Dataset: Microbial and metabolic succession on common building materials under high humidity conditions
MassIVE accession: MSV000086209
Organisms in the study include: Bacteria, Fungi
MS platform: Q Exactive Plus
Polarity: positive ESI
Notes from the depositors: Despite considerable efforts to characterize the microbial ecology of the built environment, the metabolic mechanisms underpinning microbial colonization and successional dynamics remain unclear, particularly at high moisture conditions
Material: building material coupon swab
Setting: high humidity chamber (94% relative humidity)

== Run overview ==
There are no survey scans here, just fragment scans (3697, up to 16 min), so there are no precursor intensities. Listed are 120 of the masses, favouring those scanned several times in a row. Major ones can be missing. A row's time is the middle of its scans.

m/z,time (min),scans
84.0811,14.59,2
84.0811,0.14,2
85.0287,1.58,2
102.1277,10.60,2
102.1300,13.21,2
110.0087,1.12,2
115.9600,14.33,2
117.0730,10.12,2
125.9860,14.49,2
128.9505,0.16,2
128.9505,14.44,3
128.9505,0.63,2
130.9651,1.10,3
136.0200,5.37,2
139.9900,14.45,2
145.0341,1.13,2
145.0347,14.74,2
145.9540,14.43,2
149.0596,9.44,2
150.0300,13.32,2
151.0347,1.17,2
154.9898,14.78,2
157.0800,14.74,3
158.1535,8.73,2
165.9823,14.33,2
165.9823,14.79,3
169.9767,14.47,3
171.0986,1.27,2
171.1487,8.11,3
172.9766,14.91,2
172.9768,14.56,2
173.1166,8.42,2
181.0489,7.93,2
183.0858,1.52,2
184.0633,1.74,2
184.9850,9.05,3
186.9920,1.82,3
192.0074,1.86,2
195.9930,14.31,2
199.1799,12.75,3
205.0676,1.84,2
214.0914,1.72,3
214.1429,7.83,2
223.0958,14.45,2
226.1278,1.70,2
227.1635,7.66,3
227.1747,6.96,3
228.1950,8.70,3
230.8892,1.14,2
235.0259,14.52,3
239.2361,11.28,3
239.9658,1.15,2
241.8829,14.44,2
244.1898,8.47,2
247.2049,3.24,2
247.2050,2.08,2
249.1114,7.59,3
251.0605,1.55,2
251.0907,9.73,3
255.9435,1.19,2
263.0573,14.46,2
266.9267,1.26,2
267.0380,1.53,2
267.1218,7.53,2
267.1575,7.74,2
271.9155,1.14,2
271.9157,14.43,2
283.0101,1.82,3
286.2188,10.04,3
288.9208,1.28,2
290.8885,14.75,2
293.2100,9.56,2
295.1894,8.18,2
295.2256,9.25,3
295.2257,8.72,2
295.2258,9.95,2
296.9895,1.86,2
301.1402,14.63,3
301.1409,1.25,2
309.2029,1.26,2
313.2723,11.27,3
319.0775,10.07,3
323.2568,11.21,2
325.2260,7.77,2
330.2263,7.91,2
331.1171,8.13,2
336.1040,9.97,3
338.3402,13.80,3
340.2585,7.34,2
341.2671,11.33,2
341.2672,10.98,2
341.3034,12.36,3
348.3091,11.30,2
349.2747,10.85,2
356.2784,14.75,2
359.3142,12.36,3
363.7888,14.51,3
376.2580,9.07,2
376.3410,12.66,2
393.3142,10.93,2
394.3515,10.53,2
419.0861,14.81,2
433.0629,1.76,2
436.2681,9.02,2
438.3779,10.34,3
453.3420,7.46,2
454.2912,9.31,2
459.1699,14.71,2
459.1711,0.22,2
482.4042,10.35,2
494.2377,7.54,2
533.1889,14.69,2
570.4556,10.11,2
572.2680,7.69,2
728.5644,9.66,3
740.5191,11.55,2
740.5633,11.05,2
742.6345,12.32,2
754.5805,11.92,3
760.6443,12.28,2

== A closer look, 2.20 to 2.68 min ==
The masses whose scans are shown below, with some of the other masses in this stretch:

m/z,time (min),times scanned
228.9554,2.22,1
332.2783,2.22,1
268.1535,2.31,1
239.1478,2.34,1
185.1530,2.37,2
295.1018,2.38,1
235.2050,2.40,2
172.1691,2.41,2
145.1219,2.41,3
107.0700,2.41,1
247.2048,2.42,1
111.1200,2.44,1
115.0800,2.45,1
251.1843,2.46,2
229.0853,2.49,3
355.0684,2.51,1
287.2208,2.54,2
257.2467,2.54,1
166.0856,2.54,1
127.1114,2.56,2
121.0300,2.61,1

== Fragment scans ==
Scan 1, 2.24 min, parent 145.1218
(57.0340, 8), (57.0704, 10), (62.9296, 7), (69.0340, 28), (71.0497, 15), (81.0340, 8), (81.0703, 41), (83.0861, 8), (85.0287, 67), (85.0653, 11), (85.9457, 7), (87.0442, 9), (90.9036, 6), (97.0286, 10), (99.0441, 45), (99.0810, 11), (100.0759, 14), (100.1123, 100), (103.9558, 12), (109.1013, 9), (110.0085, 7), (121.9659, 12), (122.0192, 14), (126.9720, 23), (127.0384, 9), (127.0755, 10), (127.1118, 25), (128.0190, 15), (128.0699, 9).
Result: Likely formula C8H16O2 ([M+H]+, ion C8H17O2+). Much of the strong signal is not assigned to this ion.

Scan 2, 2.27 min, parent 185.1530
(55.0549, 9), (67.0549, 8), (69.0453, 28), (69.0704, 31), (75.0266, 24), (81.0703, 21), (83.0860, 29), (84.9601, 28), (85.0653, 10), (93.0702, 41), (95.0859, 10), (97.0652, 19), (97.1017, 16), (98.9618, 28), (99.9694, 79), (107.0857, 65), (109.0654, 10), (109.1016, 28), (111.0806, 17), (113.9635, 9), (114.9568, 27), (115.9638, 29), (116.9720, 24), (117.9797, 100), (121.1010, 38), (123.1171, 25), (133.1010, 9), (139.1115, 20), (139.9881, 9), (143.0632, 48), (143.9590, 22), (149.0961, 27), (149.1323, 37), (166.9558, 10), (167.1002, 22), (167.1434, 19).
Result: Likely formula C11H20O2 ([M+H]+, ion C11H21O2+). Much of the strong signal is not assigned to this ion.

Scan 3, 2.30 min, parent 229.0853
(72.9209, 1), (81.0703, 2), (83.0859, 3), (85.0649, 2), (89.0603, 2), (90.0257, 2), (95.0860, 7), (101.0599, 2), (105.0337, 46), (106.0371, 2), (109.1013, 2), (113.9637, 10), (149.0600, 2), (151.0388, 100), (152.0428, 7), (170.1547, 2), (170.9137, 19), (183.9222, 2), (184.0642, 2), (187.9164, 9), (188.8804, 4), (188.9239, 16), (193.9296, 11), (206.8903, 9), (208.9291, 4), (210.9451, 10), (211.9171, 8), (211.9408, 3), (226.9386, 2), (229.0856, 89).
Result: [M+H]+ of C14H12O3; best candidate, uncertain: oxybenzone, COc1ccc(C(=O)c2ccccc2)c(O)c1. (p = 0.58).
Possible structures for C14H12O3 [M+H]+ (probability):
  oxybenzone, COc1ccc(C(=O)c2ccccc2)c(O)c1 0.58
  (2-hydroxy-5-methoxyphenyl)-phenylmethanone, COc1ccc(O)c(C(=O)c2ccccc2)c1 0.04
  (4-hydroxy-3-methoxyphenyl)-phenylmethanone, COc1cc(C(=O)c2ccccc2)ccc1O 0.03
  not listed 0.35
Peak assignments:
  105.0337: C7H5O+
  151.0388: C8H7O3+ (loss of C6H6)
  229.0856: C14H13O3+ precursor

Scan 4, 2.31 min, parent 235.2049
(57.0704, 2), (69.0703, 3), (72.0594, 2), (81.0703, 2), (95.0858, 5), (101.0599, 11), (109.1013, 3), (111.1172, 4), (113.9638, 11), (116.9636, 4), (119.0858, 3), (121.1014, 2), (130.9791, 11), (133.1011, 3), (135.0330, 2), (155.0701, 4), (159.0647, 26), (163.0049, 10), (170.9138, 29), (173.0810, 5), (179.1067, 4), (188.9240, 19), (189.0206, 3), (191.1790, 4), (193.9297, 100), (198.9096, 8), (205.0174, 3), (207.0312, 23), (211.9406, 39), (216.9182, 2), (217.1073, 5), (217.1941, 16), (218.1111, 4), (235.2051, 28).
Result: Tentative composition C16H27O+. A better scan would help confirm this. Much of the strong signal is not assigned to this ion.

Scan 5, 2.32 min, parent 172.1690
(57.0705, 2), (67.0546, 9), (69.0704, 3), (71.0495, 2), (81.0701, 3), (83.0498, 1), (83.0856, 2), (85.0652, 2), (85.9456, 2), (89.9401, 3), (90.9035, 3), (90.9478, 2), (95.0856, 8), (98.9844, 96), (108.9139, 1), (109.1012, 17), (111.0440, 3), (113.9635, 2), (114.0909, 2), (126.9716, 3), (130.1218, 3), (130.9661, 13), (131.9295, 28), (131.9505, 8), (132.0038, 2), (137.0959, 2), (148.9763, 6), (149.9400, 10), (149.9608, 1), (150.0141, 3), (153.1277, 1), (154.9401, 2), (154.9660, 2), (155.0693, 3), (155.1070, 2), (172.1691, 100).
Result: Tentative composition C10H22NO+. Much of the strong signal is not assigned to this ion.

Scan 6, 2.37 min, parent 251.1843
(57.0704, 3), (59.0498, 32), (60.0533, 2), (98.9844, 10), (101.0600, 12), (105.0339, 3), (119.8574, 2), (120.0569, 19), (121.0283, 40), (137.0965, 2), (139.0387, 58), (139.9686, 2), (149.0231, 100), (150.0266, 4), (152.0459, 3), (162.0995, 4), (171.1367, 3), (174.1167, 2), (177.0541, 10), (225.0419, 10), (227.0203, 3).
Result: Tentative composition C12H27O5+. The call may need more than this one scan. Much of the strong signal is not assigned to this ion.

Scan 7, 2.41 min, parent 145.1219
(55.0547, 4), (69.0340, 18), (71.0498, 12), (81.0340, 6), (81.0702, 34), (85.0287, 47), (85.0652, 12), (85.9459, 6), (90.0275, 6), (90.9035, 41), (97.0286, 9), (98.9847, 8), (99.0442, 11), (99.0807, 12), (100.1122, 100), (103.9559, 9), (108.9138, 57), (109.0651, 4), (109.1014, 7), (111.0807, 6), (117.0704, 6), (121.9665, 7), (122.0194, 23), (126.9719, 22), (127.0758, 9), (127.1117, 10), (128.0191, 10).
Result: Likely formula C8H16O2 ([M+H]+, ion C8H17O2+). Much of the strong signal is not assigned to this ion.

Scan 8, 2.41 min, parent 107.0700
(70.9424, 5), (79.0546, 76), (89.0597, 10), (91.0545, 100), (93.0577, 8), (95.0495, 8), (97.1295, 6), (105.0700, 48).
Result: Composition C4H11O3+; not identified further. A better scan would help confirm this. Much of the strong signal is not assigned to this ion.

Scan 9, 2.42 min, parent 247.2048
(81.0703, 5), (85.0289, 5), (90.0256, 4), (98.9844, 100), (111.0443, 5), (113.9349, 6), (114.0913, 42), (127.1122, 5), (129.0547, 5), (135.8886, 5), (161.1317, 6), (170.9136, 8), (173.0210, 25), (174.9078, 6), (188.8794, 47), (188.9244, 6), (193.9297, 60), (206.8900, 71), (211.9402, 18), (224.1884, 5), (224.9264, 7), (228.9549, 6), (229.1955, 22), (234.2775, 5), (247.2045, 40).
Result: Neutral losses: H2O to 229.1955. Small ions: 161.1317 C12H17+, 81.0703 C6H9+.

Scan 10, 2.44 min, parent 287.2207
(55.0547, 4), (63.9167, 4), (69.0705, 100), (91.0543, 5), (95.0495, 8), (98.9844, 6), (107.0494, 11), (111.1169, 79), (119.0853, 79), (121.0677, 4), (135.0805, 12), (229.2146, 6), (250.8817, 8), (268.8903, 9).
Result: [M+H]+ of C16H30O4, probably 2,2,4-Trimethyl-1,3-pentadienol diisobutyrate, CC(C)C(=O)OCC(C)(C)C(OC(=O)C(C)C)C(C)C. (p = 0.79).
Possible structures for C16H30O4 [M+H]+ (probability):
  2,2,4-Trimethyl-1,3-pentadienol diisobutyrate, CC(C)C(=O)OCC(C)(C)C(OC(=O)C(C)C)C(C)C 0.79
  not listed 0.21
Peak assignments:
  55.0547: C4H7+
  69.0705: C5H9+
  91.0543: C7H7+
  95.0495: C6H7O+
  107.0494: C7H7O+
  111.1169: C8H15+
  119.0853: C9H11+
  135.0805: C9H11O+

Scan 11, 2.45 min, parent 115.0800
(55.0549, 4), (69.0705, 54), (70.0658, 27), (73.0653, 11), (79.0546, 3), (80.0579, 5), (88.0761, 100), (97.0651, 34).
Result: Unknown.

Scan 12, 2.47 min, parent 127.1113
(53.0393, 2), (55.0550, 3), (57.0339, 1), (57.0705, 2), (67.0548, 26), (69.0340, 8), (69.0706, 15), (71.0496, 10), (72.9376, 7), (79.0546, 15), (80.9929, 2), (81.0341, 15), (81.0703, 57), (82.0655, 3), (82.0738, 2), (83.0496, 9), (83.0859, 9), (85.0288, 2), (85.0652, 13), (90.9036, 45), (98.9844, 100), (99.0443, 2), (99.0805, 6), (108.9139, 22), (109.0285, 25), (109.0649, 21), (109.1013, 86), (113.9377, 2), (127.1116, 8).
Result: Likely formula C8H14O ([M+H]+, ion C8H15O+).

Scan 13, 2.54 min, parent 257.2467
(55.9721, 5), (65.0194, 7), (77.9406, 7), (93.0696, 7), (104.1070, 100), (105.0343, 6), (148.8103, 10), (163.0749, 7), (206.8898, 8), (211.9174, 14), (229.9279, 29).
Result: Likely formula C16H32O2 ([M+H]+, ion C16H33O2+). Much of the strong signal is not assigned to this ion.

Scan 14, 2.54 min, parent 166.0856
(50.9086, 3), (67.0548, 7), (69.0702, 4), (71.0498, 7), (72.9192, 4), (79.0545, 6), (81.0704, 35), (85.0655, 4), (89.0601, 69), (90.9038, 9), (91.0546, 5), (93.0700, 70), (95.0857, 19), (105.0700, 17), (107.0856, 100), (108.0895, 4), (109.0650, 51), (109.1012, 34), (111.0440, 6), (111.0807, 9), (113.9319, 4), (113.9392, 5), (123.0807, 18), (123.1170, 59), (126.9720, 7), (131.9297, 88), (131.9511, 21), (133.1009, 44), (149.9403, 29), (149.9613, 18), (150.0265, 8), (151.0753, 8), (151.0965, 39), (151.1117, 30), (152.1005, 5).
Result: Composition C9H12NO2+; not identified further. (p = 0.99).
Peak assignments:
  67.0548: C5H7+ (loss of C4H5NO2)
  69.0702: C5H9+ (loss of C4H3NO2)
  71.0498: C4H7O+ (loss of C5H5NO)
  79.0545: C6H7+ (loss of C3H5NO2)
  81.0704: C6H9+ (loss of C3H3NO2)
  85.0655: C5H9O+ (loss of C4H3NO)
  91.0546: C7H7+ (loss of C2H5NO2)
  93.0700: C7H9+ (loss of C2H3NO2)
  95.0857: C7H11+ (loss of C2HNO2)
  105.0700: C8H9+ (loss of CH3NO2)
  107.0856: C8H11+ (loss of CHNO2)
  109.0650: C7H9O+ (loss of C2H3NO)
  111.0440: C6H7O2+ (loss of C3H5N)
  111.0807: C7H11O+ (loss of C2HNO)
  123.0807: C8H11O+ (loss of HNCO)

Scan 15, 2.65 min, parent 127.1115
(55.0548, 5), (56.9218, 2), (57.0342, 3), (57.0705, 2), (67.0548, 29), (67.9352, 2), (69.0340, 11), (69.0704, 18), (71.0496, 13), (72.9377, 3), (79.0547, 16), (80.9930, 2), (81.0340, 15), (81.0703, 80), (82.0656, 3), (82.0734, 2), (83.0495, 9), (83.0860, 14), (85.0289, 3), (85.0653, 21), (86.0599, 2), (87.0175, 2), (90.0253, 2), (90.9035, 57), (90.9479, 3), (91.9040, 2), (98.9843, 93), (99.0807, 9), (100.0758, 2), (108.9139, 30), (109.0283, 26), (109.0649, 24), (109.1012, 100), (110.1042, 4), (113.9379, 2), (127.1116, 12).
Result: Likely formula C8H14O ([M+H]+, ion C8H15O+). (p = 0.91).
Peak assignments:
  55.0548: C4H7+ (loss of C4H8O)
  67.0548: C5H7+ (loss of C3H8O)
  69.0340: C4H5O+ (loss of C4H10)
  69.0704: C5H9+ (loss of C3H6O)
  71.0496: C4H7O+ (loss of C4H8)
  79.0547: C6H7+
  81.0703: C6H9+ (loss of C2H6O)
  83.0495: C5H7O+ (loss of C3H8)
  83.0860: C6H11+ (loss of C2H4O)
  85.0653: C5H9O+ (loss of C3H6)
  99.0807: C6H11O+ (loss of C2H4)
  109.1012: C8H13+ (loss of H2O)
  127.1116: C8H15O+ precursor

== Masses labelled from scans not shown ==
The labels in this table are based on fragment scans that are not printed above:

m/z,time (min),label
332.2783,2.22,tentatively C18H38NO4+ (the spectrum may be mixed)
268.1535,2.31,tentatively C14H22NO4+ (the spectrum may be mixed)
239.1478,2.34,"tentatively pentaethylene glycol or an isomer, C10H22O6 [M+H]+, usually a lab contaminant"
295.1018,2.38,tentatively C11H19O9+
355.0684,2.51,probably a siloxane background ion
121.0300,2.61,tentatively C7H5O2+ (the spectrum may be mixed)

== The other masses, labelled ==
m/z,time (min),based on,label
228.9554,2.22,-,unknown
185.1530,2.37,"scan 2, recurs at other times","probably C11H20O2 [M+H]+ (the spectrum may be mixed) (perhaps background, or a peak's tail)"
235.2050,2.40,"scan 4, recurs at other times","tentatively C16H27O+ (the spectrum may be mixed) (perhaps background, or a peak's tail)"
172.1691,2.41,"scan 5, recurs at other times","tentatively C10H22NO+ (the spectrum may be mixed) (perhaps background, or a peak's tail)"
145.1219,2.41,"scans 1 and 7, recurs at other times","probably C8H16O2 [M+H]+ (the spectrum may be mixed) (perhaps background, or a peak's tail)"
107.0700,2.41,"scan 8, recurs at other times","probably C4H11O3+ (the spectrum may be mixed) (perhaps background, or a peak's tail)"
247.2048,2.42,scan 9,unknown
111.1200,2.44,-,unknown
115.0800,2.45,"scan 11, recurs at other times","unknown (perhaps background, or a peak's tail)"
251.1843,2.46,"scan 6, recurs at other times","tentatively C12H27O5+ (the spectrum may be mixed) (perhaps background, or a peak's tail)"
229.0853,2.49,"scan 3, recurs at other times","tentatively oxybenzone, C14H12O3 [M+H]+ (perhaps background, or a peak's tail)"
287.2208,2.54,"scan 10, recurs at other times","likely 2,2,4-Trimethyl-1,3-pentadienol diisobutyrate, C16H30O4 [M+H]+, usually a lab contaminant (perhaps background, or a peak's tail)"
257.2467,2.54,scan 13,probably C16H32O2 [M+H]+ (the spectrum may be mixed)
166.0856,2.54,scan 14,C9H12NO2+
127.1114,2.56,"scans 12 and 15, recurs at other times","probably C8H14O [M+H]+ (perhaps background, or a peak's tail)"